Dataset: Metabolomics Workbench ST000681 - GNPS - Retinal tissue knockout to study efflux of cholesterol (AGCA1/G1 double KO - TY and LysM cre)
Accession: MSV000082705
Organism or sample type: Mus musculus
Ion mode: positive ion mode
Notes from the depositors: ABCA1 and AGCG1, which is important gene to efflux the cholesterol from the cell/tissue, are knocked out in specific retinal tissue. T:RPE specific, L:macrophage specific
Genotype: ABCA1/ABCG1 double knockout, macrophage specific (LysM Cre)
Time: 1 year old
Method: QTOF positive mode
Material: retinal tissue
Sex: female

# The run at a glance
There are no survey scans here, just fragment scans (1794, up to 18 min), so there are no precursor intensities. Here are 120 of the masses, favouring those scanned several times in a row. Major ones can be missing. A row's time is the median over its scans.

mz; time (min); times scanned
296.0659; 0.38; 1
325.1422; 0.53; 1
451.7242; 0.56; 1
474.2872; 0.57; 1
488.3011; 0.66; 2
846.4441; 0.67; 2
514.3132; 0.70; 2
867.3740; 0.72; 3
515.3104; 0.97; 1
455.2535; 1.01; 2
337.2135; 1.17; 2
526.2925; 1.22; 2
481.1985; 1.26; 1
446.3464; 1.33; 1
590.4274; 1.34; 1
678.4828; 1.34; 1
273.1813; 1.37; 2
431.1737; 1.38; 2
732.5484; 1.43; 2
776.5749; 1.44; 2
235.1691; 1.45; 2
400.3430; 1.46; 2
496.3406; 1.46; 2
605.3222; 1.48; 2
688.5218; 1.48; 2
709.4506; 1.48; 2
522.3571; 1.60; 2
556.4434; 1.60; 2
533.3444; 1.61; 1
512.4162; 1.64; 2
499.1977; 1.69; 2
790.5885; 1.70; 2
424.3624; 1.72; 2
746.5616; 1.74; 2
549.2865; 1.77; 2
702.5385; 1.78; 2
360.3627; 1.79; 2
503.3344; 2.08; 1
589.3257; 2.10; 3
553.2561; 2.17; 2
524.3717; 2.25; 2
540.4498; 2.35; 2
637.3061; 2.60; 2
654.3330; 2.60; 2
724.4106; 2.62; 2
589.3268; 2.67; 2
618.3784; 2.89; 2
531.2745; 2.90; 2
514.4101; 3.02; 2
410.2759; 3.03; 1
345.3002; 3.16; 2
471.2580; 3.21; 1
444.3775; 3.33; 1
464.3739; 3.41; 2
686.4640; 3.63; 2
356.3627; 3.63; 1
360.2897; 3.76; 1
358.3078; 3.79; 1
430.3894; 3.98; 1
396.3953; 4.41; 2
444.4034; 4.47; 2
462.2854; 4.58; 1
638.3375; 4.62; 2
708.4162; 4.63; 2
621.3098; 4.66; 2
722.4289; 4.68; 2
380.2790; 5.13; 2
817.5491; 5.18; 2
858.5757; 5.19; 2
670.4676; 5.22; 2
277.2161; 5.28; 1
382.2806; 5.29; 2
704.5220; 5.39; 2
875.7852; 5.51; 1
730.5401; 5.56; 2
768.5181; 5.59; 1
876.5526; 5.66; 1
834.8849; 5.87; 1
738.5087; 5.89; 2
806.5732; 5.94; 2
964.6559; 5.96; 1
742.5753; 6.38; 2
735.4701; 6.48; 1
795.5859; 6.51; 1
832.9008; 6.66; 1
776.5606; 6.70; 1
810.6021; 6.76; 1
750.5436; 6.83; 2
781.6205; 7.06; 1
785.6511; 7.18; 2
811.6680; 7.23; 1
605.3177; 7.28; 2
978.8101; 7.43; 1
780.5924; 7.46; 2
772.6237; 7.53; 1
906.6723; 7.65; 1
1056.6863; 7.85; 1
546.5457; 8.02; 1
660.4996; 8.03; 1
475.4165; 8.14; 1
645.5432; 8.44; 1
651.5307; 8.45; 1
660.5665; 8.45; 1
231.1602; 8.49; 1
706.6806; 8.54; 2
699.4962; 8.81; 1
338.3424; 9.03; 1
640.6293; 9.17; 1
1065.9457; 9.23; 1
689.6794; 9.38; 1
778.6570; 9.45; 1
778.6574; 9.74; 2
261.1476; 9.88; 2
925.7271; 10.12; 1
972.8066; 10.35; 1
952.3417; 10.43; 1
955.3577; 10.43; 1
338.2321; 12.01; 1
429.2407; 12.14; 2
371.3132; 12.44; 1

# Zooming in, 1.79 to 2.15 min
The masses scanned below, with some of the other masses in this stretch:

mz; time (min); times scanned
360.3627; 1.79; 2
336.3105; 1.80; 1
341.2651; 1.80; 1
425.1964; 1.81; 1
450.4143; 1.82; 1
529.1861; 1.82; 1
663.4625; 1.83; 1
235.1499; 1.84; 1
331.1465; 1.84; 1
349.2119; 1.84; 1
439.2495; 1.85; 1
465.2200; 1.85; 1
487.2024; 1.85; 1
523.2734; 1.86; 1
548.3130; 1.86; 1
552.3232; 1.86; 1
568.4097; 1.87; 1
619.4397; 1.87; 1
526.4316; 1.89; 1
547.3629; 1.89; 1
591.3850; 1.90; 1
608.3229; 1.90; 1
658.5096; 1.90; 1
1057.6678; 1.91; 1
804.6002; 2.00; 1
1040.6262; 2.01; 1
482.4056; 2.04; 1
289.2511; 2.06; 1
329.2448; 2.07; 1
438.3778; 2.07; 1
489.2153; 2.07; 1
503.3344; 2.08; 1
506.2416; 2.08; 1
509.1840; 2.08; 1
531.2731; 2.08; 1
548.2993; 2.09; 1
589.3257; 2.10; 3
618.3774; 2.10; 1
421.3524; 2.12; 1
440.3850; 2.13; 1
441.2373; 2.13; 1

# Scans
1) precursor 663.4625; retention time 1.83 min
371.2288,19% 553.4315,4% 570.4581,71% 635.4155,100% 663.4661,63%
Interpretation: Ion formula probably C33H68NaO11+. This ion alone may not settle the call. Much of the strong signal is not assigned to this ion.

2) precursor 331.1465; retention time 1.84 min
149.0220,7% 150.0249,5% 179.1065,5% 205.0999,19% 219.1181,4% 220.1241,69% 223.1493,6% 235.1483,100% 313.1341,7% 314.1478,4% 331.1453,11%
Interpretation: Ranked ion formulas (unconfirmed): C18H23N2O2S+ 0.11.

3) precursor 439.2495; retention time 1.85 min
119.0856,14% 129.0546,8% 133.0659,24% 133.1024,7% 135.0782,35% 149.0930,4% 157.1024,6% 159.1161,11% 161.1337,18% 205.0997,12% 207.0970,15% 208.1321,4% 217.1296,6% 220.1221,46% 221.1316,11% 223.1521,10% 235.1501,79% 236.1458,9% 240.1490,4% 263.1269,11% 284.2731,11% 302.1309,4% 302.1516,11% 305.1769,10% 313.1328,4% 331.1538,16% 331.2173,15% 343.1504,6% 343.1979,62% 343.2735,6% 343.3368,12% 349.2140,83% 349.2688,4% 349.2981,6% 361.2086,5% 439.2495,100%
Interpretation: By mass alone: 159.1161 C12H15+, 129.0546 C6H9O3+, 119.0856 C9H11+.

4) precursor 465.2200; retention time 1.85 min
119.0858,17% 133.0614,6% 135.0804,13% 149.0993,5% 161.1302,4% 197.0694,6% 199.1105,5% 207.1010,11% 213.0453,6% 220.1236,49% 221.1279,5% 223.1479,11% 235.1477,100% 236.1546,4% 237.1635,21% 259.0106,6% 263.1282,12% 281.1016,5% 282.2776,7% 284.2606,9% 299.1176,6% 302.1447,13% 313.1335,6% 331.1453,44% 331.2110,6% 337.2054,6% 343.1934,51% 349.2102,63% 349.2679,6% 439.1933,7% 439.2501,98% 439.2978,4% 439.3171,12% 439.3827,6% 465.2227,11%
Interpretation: By mass alone: 135.0804 C9H11O+, 119.0858 C9H11+.

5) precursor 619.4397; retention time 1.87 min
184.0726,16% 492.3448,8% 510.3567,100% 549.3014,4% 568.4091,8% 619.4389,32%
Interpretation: Ion formula probably C31H64NaO10+. This ion alone may not settle the call. Much of the strong signal is not assigned to this ion.

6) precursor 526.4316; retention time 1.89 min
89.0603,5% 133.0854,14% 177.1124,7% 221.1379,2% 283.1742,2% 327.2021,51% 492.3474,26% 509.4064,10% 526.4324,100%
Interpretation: Ion C27H60NO8+, likely [M+NH4]+ of C27H56O8; structure open. Estimated probability 0.89.
Assigned peaks: m/z 283.1742 C12H27O7+; m/z 327.2021 C14H31O8+; m/z 509.4064 C27H57O8+ (loss of NH3); m/z 526.4324 C27H60NO8+ precursor

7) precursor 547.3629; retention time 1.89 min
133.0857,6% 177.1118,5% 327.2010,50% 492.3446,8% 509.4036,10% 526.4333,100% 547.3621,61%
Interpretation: Elutes with scan 6, and together they fit one molecule, C27H56O8, as [M+NH4]+ there and [M+K]+ here. The ion is then C27H56KO8+.

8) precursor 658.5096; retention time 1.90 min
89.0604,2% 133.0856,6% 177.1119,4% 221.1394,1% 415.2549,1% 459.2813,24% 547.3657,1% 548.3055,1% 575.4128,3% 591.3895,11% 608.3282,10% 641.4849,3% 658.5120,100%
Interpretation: Ion C33H72NO11+, likely [M+NH4]+ of C33H68O11; structure open. Estimated probability 0.95.
Chance of each structure for C33H68O11 [M+NH4]+: CCCCCCCCCCCC(C)OCCOCCOCCOCCOCCOCCOCCOCCOCCOCCO (0.13); C13-Alcohol-10-ethoxylate, CCCCCCCCCCCCCOCCOCCOCCOCCOCCOCCOCCOCCOCCOCCO (0.07); not listed (0.80)
Assigned peaks: m/z 89.0604 C4H9O2+; m/z 133.0856 C6H13O3+; m/z 177.1119 C8H17O4+; m/z 415.2549 C18H39O10+; m/z 459.2813 C20H43O11+; m/z 641.4849 C33H69O11+ (loss of NH3); m/z 658.5120 C33H72NO11+ precursor

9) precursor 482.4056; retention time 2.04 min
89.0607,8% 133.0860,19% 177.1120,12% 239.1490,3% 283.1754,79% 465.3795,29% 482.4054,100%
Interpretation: Ion C25H56NO7+, likely [M+NH4]+ of C25H52O7; structure open. Estimated probability 0.94.
Chance of each structure for C25H52O7 [M+NH4]+: CCCCCCCCCCCCCOCCOCCOCCOCCOCCOCCO (0.22); CCCCCCCCCCCC(C)OCCOCCOCCOCCOCCOCCO (in silico) (0.10); not listed (0.68)
Assigned peaks: m/z 239.1490 C10H23O6+; m/z 283.1754 C12H27O7+; m/z 465.3795 C25H53O7+ (loss of NH3); m/z 482.4054 C25H56NO7+ precursor

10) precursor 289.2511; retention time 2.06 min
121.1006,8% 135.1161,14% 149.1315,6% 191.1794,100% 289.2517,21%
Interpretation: The ion is C20H33O+. Estimated probability 1.00.
Assigned peaks: m/z 121.1006 C9H13+; m/z 135.1161 C10H15+; m/z 149.1315 C11H17+; m/z 191.1794 C14H23+ (loss of C6H10O); m/z 289.2517 C20H33O+ precursor

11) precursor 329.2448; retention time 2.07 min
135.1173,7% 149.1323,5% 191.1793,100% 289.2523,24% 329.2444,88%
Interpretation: Ion formula probably C20H34NaO2+. Estimated probability 0.57.
Assigned peaks: m/z 135.1173 C10H15+; m/z 149.1323 C11H17+; m/z 191.1793 C14H23+; m/z 289.2523 C20H33O+ (loss of HNaO); m/z 329.2444 C20H34NaO2+ precursor

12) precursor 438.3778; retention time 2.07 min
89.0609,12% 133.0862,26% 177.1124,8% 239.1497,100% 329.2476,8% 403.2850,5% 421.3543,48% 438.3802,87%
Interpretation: Ion C23H52NO6+, likely [M+NH4]+ of C23H48O6; structure open. Estimated probability 0.98.
Chance of each structure for C23H48O6 [M+NH4]+: 2-[2-[2-[2-(2-tridecoxyethoxy)ethoxy]ethoxy]ethoxy]ethanol, CCCCCCCCCCCCCOCCOCCOCCOCCOCCO (0.20); CCCCCCCCCCCC(C)OCCOCCOCCOCCOCCO (in silico) (0.08); CC(C)CC(C)CCCC(C)CCOCCOCCOCCOCCOCCO (0.03); not listed (0.69)
Assigned peaks: m/z 239.1497 C10H23O6+; m/z 438.3802 C23H52NO6+ precursor

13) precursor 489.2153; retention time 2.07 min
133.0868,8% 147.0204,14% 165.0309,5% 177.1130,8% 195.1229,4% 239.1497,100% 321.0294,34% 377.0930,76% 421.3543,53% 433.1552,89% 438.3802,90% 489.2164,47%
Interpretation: Ion formula probably C23H39O7P2+. This ion alone may not settle the call.

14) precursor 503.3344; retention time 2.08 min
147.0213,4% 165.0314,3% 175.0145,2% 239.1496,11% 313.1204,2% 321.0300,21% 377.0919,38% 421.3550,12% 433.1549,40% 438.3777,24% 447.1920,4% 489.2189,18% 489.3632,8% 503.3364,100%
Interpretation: Elutes with scan 9, and the two masses fit one molecule, C25H52O7, as [M+NH4]+ there and [M+K]+ here. Without that clue: The ion is C28H48NaO6+. Much of the strong signal is not assigned to this ion.

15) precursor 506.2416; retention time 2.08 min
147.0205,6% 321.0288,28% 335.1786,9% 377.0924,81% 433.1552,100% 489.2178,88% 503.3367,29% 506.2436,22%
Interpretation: Ion C23H42NO7P2+, likely [M+NH4]+ of C23H38O7P2; structure open. Estimated probability 0.81.
Chance of each structure for C23H38O7P2 [M+NH4]+: CC(C)(C)c1cc(C(C)(C)C)c(OP2OCC3(CO2)COP(=O)(O)OC3)c(C(C)(C)C)c1 (in silico) (0.18); not listed (0.82)
Assigned peaks: m/z 147.0205 C5H8O3P+; m/z 321.0288 C11H15O7P2+; m/z 377.0924 C15H23O7P2+; m/z 433.1552 C19H31O7P2+ (loss of C4H11N); m/z 489.2178 C23H39O7P2+ (loss of NH3); m/z 506.2436 C23H42NO7P2+ precursor

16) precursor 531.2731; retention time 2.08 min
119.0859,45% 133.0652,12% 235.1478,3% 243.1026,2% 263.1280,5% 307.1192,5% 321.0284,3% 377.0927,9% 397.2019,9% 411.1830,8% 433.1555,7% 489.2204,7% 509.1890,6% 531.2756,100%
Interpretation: Ion formula probably C33H39O6+. This ion alone may not settle the call. Estimated probability 0.56.
Assigned peaks: m/z 119.0859 C9H11+; m/z 133.0652 C9H9O+; m/z 235.1478 C18H19+; m/z 263.1280 C15H19O4+; m/z 397.2019 C24H29O5+; m/z 531.2756 C33H39O6+ precursor

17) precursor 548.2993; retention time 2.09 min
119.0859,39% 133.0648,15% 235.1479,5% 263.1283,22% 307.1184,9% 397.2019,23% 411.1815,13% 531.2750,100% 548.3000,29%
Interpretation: Ion C33H42NO6+, likely [M+NH4]+ of C33H38O6; structure open. Estimated probability 0.90.
Assigned peaks: m/z 119.0859 C9H11+; m/z 133.0648 C9H9O+; m/z 235.1479 C18H19+; m/z 263.1283 C15H19O4+; m/z 307.1184 C16H19O6+; m/z 397.2019 C24H29O5+; m/z 411.1815 C24H27O6+; m/z 531.2750 C33H39O6+ (loss of NH3); m/z 548.3000 C33H42NO6+ precursor

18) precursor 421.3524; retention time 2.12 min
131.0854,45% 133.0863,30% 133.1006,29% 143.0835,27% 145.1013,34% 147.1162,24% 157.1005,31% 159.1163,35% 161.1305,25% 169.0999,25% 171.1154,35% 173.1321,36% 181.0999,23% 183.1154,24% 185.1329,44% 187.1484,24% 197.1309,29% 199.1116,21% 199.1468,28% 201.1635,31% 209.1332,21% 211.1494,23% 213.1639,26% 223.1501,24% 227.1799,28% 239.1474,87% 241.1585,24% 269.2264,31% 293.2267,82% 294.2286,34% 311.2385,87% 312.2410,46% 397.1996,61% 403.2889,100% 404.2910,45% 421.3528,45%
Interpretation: Comes out with scan 12, and the two masses fit one molecule, C23H48O6, as [M+NH4]+ there and [M+H]+ here. The ion is then C23H49O6+.

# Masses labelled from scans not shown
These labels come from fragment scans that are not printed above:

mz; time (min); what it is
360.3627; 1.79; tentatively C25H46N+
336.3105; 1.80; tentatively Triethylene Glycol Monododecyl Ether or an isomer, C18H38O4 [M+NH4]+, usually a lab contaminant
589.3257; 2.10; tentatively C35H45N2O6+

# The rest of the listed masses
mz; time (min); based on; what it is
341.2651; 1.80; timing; probably [M+Na]+ of the molecule that gives 336.3105 (tentatively Triethylene Glycol Monododecyl Ether or an isomer), usually a lab contaminant
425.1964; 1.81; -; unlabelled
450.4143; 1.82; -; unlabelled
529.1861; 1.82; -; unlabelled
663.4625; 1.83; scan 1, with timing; probably [M+Na]+ of the molecule that gives 658.5096 (C33H68O11)
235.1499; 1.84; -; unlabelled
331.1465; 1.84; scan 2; unlabelled
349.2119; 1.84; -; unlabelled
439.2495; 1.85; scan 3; unlabelled
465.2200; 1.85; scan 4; unlabelled
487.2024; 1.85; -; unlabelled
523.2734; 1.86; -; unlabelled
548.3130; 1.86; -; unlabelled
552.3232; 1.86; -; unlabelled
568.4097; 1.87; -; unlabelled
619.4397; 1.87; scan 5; tentatively C31H64NaO10+ (the spectrum may be mixed)
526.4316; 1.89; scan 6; probably C27H56O8 [M+NH4]+
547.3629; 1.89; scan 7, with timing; probably [M+K]+ of the molecule that gives 526.4316 (C27H56O8)
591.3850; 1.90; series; probably an ethoxylated polymer, in a series 44.026 Da apart in neutral mass
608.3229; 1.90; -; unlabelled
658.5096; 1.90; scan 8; probably C33H68O11 [M+NH4]+
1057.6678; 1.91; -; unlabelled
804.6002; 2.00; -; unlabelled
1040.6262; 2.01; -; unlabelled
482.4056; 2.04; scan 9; probably C25H52O7 [M+NH4]+
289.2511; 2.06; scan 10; C20H33O+
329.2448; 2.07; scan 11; tentatively C20H34NaO2+
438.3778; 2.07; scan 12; probably C23H48O6 [M+NH4]+
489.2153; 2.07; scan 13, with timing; probably [M+H]+ of the molecule that gives 506.2416 (C23H38O7P2)
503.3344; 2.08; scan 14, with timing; probably C28H48NaO6+ (the spectrum may be mixed), though it may just be [M+K]+ of the molecule that gives 482.4056 (C25H52O7)
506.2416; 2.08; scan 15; probably C23H38O7P2 [M+NH4]+
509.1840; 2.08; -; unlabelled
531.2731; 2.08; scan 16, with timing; probably [M+H]+ of the molecule that gives 548.2993 (C33H38O6)
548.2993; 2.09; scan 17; probably C33H38O6 [M+NH4]+
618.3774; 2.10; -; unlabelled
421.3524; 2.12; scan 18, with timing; probably [M+H]+ of the molecule that gives 438.3778 (C23H48O6)
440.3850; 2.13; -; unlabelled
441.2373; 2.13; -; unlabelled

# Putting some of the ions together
- At 1.80 min, 2 masses probably come from one molecule, tentatively Triethylene Glycol Monododecyl Ether or an isomer (C18H38O4), usually a lab contaminant: 336.3105 [M+NH4]+ and 341.2651 [M+Na]+.
- At 1.89 min, 2 masses probably come from one molecule, C27H56O8: 526.4316 [M+NH4]+ and 547.3629 [M+K]+.
- At 1.90 min, 2 masses probably come from one molecule, C33H68O11: 658.5096 [M+NH4]+ and 663.4625 [M+Na]+.
- At 2.07 min, 2 masses probably come from one molecule, C23H48O6: 438.3778 [M+NH4]+ and 421.3524 [M+H]+.
- At 2.08 min, 2 masses probably come from one molecule, C23H38O7P2: 506.2416 [M+NH4]+ and 489.2153 [M+H]+.
- At 2.09 min, 2 masses probably come from one molecule, C33H38O6: 548.2993 [M+NH4]+ and 531.2731 [M+H]+.